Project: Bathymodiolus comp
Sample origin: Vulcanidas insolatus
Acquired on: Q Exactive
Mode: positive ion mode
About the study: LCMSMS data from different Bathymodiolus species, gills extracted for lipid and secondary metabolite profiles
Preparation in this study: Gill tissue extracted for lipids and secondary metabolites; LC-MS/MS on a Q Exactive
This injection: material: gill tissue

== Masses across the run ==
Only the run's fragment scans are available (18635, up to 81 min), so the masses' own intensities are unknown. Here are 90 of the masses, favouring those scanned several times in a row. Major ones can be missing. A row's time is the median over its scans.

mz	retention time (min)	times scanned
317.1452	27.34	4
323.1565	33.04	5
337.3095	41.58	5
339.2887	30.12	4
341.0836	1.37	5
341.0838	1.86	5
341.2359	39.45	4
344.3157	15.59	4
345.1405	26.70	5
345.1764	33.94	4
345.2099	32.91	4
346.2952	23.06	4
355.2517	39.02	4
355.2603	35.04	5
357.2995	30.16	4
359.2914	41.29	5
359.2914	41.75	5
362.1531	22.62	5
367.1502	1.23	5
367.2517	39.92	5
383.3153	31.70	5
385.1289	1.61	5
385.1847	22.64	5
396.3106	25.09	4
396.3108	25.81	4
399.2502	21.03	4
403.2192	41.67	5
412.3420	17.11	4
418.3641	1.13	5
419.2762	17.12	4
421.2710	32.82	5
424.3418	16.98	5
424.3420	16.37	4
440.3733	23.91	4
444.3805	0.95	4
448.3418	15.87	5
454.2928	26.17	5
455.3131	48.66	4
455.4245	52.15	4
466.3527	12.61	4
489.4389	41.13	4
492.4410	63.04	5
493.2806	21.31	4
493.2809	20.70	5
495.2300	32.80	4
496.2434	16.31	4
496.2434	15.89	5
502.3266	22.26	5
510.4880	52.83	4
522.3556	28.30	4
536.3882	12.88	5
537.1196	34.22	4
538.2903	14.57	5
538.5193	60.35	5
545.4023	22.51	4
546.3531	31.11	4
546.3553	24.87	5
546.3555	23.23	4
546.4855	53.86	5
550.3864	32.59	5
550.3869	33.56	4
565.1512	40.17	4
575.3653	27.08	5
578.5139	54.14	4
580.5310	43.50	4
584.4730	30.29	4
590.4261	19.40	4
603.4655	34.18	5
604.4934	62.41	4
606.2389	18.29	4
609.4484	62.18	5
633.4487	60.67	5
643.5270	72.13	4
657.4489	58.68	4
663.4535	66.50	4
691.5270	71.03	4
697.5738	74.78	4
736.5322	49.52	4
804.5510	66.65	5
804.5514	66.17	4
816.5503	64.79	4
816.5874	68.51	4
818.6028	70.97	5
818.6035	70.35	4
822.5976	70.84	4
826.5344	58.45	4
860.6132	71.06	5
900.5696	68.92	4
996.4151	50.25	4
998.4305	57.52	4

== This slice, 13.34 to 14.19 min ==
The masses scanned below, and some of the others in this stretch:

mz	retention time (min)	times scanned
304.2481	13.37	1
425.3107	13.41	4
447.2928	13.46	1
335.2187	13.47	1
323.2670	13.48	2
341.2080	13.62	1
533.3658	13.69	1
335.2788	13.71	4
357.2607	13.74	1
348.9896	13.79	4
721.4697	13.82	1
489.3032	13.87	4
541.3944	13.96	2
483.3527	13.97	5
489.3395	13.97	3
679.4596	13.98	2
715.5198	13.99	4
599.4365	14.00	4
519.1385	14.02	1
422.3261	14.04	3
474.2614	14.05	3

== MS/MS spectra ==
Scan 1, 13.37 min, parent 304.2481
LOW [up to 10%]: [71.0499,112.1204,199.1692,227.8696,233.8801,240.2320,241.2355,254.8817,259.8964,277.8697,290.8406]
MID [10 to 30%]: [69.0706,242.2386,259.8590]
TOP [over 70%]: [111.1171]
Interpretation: [M+NH4]+ of C16H30O4; best candidate, uncertain: 2,2,4-Trimethyl-1,3-pentadienol diisobutyrate, CC(C)C(=O)OCC(C)(C)C(OC(=O)C(C)C)C(C)C. (p = 0.69).
Fragment ions:
  69.0706 C5H9+
  111.1171 C8H15+
  199.1692 C12H23O2+
Possible structures for C16H30O4 [M+NH4]+ (probability):
  2,2,4-Trimethyl-1,3-pentadienol diisobutyrate, CC(C)C(=O)OCC(C)(C)C(OC(=O)C(C)C)C(C)C (0.69)
  (3-butanoyloxy-2,2,4-trimethylpentyl) butanoate, CCCC(=O)OCC(C)(C)C(OC(=O)CCC)C(C)C (0.05)
  other (0.26)

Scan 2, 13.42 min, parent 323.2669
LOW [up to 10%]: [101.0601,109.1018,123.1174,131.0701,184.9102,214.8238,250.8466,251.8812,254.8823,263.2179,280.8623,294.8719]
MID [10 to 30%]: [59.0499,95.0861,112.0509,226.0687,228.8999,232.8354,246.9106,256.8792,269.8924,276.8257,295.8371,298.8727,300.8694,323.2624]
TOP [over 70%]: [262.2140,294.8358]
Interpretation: Best ion formula, uncertain: C17H36N2NaO2+. Some main peaks are unassigned, so the spectrum may be mixed.

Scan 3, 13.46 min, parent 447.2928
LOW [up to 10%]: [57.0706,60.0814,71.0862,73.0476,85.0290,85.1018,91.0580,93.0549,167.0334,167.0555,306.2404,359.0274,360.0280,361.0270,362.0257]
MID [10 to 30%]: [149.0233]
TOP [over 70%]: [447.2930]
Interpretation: Best ion formula, uncertain: C21H44NaO8+. This ion alone may not settle the call.

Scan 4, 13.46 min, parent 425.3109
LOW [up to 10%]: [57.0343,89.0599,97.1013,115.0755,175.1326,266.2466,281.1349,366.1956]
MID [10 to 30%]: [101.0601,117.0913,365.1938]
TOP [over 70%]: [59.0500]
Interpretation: [M+H]+ of C21H44O8, probably PPG (7), CC(O)COC(C)COC(C)COC(C)COC(C)COC(C)COC(C)CO. (p = 0.70). Likely class: Organooxygen compounds.
Fragment ions:
  57.0343 C3H5O+
  59.0500 C3H7O+
  101.0601 C5H9O2+
  117.0913 C6H13O2+
Possible structures for C21H44O8 [M+H]+ (probability):
  PPG (7), CC(O)COC(C)COC(C)COC(C)COC(C)COC(C)COC(C)CO (0.70)
  other (0.30)

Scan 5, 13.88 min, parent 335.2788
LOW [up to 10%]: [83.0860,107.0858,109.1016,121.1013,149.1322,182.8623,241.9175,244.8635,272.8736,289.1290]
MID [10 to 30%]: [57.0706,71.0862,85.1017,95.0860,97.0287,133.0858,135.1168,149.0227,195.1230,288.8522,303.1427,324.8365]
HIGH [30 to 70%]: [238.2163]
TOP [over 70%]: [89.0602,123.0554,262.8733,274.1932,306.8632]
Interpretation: Best ion formula, uncertain: C18H39O5+. Some main peaks are unassigned, so the spectrum may be mixed.

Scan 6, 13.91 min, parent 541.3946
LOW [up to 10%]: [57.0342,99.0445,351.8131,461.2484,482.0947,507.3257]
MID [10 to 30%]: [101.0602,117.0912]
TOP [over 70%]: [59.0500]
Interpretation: [M+H]+ of C27H56O10, probably PPG (9), CC(O)COC(C)COC(C)COC(C)COC(C)COC(C)COC(C)COC(C)COC(C)CO. (p = 0.71). Likely class: Organooxygen compounds.
Fragment ions:
  57.0342 C3H5O+
  59.0500 C3H7O+
  101.0602 C5H9O2+
  117.0912 C6H13O2+
Possible structures for C27H56O10 [M+H]+ (probability):
  PPG (9), CC(O)COC(C)COC(C)COC(C)COC(C)COC(C)COC(C)COC(C)COC(C)CO (0.71)
  other (0.29)

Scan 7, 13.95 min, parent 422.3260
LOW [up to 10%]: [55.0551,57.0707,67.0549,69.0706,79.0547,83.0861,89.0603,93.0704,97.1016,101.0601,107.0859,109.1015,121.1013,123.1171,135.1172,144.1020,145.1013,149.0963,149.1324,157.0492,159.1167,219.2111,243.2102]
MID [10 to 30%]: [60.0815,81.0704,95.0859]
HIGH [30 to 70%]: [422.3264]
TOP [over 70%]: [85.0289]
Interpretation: The ion is C25H44NO4+. (p = 1.00). Likely class: Fatty Acyls.
Fragment ions:
  60.0815 C3H10N+
  67.0549 C5H7+
  69.0706 C5H9+
  81.0704 C6H9+
  83.0861 C6H11+
  85.0289 C4H5O2+
  95.0859 C7H11+
  97.1016 C7H13+
  107.0859 C8H11+
  109.1015 C8H13+
  121.1013 C9H13+
  135.1172 C10H15+
  144.1020 C7H14NO2+
  157.0492 C7H9O4+
  422.3264 C25H44NO4+ precursor

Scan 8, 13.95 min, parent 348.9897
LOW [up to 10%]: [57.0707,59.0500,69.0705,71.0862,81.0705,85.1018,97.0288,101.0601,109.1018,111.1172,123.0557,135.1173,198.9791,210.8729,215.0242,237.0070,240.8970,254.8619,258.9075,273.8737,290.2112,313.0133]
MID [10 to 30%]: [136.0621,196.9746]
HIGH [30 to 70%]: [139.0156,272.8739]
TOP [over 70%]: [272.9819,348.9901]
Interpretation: The ion is C9H18Cl3NaO4P+.

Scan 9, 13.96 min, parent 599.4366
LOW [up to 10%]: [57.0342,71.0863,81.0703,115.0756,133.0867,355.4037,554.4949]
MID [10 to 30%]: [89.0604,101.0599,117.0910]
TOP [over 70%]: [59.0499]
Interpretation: [M+H]+ of C30H62O11; a weak lead is CC(O)COC(C)COC(C)COC(C)COC(C)COCC(C)OCC(C)OCC(C)OCC(C)OCC(C)O or something close to it. (p = 0.52). Likely class: Organooxygen compounds.
Fragment ions:
  57.0342 C3H5O+
  59.0499 C3H7O+
  89.0604 C4H9O2+
  101.0599 C5H9O2+
  117.0910 C6H13O2+

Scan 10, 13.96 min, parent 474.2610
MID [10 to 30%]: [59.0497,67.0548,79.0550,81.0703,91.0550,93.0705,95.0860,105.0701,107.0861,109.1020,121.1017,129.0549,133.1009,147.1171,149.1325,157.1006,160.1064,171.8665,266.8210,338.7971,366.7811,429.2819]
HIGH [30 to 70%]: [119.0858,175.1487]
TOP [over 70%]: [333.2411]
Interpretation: Best ion formula, uncertain: C23H41NO7P+. (p = 0.82). Likely class: Glycerophospholipids.
Fragment ions:
  59.0497 C3H7O+
  67.0548 C5H7+
  79.0550 C6H7+
  81.0703 C6H9+
  91.0550 C7H7+
  93.0705 C7H9+
  95.0860 C7H11+
  105.0701 C8H9+
  107.0861 C8H11+
  109.1020 C8H13+
  119.0858 C9H11+
  121.1017 C9H13+
  129.0549 C6H9O3+
  133.1009 C10H13+
  147.1171 C11H15+
  149.1325 C11H17+
  175.1487 C13H19+

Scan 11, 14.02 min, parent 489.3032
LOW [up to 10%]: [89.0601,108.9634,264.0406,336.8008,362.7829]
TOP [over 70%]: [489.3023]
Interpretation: The ion is C23H46NaO9+. This ion alone may not settle the call.

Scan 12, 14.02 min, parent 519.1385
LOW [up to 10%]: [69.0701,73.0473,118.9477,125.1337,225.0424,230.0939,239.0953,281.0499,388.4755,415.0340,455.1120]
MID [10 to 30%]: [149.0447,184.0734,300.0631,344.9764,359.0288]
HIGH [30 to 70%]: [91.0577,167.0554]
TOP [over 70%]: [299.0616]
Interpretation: Reads as siloxane background ion. (p = 0.95)

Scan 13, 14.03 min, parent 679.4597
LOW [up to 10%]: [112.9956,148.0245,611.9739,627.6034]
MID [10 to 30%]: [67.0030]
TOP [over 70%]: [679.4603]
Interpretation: [M+Na]+ of C33H68O12, probably PPG (11), CC(O)COC(C)COC(C)COC(C)COC(C)COC(C)COC(C)COC(C)COC(C)COC(C)COC(C)CO. (p = 0.85) Likely class: Organooxygen compounds. This ion alone may not settle the call.

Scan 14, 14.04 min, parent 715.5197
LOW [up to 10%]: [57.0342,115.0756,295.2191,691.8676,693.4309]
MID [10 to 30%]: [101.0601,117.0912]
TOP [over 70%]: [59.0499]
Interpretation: [M+H]+ of C36H74O13, probably PPG (12), CC(O)COC(C)COC(C)COC(C)COC(C)COC(C)COC(C)COC(C)COC(C)COC(C)COC(C)COC(C)CO. (p = 0.90). Likely class: Organooxygen compounds.
Fragment ions:
  57.0342 C3H5O+
  59.0499 C3H7O+
  101.0601 C5H9O2+
  117.0912 C6H13O2+
Possible structures for C36H74O13 [M+H]+ (probability):
  PPG (12), CC(O)COC(C)COC(C)COC(C)COC(C)COC(C)COC(C)COC(C)COC(C)COC(C)COC(C)COC(C)CO (0.90)
  other (0.10)

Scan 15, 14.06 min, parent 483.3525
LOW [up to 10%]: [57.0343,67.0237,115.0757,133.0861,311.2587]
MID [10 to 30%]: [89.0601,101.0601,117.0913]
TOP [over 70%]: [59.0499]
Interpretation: [M+H]+ of C24H50O9; best candidate, uncertain: PPG (8), CC(O)COC(C)COC(C)COC(C)COC(C)COC(C)COC(C)COC(C)CO. (p = 0.57). Likely class: Organooxygen compounds.
Fragment ions:
  57.0343 C3H5O+
  59.0499 C3H7O+
  89.0601 C4H9O2+
  101.0601 C5H9O2+
  117.0913 C6H13O2+
  133.0861 C6H13O3+
Possible structures for C24H50O9 [M+H]+ (probability):
  PPG (8), CC(O)COC(C)COC(C)COC(C)COC(C)COC(C)COC(C)COC(C)CO (0.57)
  other (0.43)

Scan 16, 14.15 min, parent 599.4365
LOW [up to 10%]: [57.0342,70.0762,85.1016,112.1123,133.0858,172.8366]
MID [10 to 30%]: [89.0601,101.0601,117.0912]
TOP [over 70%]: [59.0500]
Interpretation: [M+H]+ of C30H62O11; a weak lead is CC(O)COC(C)COC(C)COC(C)COC(C)COCC(C)OCC(C)OCC(C)OCC(C)OCC(C)O or something close to it. (p = 0.52). Likely class: Organooxygen compounds.
Fragment ions:
  57.0342 C3H5O+
  59.0500 C3H7O+
  89.0601 C4H9O2+
  101.0601 C5H9O2+
  117.0912 C6H13O2+
  133.0858 C6H13O3+

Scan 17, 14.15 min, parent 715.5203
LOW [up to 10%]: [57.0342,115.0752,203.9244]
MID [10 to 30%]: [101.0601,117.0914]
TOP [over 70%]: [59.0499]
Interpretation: [M+H]+ of C36H74O13, probably PPG (12), CC(O)COC(C)COC(C)COC(C)COC(C)COC(C)COC(C)COC(C)COC(C)COC(C)COC(C)COC(C)CO. (p = 0.90). Likely class: Organooxygen compounds.
Fragment ions:
  57.0342 C3H5O+
  59.0499 C3H7O+
  101.0601 C5H9O2+
  117.0914 C6H13O2+
Possible structures for C36H74O13 [M+H]+ (probability):
  PPG (12), CC(O)COC(C)COC(C)COC(C)COC(C)COC(C)COC(C)COC(C)COC(C)COC(C)COC(C)COC(C)CO (0.90)
  other (0.10)

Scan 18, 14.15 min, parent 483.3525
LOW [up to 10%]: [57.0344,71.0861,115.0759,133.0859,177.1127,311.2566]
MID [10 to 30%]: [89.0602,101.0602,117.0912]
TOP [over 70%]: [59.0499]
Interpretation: [M+H]+ of C24H50O9; best candidate, uncertain: PPG (8), CC(O)COC(C)COC(C)COC(C)COC(C)COC(C)COC(C)COC(C)CO. (p = 0.57). Likely class: Organooxygen compounds.
Fragment ions:
  57.0344 C3H5O+
  59.0499 C3H7O+
  89.0602 C4H9O2+
  101.0602 C5H9O2+
  117.0912 C6H13O2+
  133.0859 C6H13O3+
Possible structures for C24H50O9 [M+H]+ (probability):
  PPG (8), CC(O)COC(C)COC(C)COC(C)COC(C)COC(C)COC(C)COC(C)CO (0.57)
  other (0.43)

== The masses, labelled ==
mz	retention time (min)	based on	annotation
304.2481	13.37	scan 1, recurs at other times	tentatively 2,2,4-Trimethyl-1,3-pentadienol diisobutyrate, C16H30O4 [M+NH4]+, usually a lab contaminant (perhaps background, or a peak's tail)
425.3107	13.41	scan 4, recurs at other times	likely PPG (7), C21H44O8 [M+H]+, usually a lab contaminant (perhaps background, or a peak's tail)
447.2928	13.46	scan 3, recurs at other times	tentatively C21H44NaO8+ (perhaps background, or a peak's tail)
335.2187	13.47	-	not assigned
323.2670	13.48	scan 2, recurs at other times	tentatively C17H36N2NaO2+ (the spectrum may be mixed) (perhaps background, or a peak's tail)
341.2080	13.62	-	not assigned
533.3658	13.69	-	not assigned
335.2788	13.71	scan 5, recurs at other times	tentatively C18H39O5+ (the spectrum may be mixed) (perhaps background, or a peak's tail)
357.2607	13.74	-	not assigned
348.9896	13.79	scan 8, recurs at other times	probably C9H18Cl3NaO4P+ (perhaps background, or a peak's tail)
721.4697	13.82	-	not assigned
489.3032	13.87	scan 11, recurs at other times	probably C23H46NaO9+ (perhaps background, or a peak's tail)
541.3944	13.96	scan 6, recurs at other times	likely PPG (9), C27H56O10 [M+H]+, usually a lab contaminant (perhaps background, or a peak's tail)
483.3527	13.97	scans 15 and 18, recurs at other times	tentatively PPG (8), C24H50O9 [M+H]+, usually a lab contaminant (perhaps background, or a peak's tail)
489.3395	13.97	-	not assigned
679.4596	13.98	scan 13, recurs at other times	likely PPG (11), C33H68O12 [M+Na]+, usually a lab contaminant (perhaps background, or a peak's tail)
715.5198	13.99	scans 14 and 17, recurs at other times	likely PPG (12), C36H74O13 [M+H]+, usually a lab contaminant (perhaps background, or a peak's tail)
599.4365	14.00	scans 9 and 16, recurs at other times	tentatively CC(O)COC(C)COC(C)COC(C)COC(C)COCC(C)OCC(C)OCC(C)OCC(C)OCC(C)O or an isomer, C30H62O11 [M+H]+, usually a lab contaminant (perhaps background, or a peak's tail)
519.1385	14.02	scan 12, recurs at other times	probably a siloxane background ion (perhaps background, or a peak's tail)
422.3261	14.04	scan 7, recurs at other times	C25H44NO4+ (perhaps background, or a peak's tail)
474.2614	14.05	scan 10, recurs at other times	tentatively C23H41NO7P+ (perhaps background, or a peak's tail)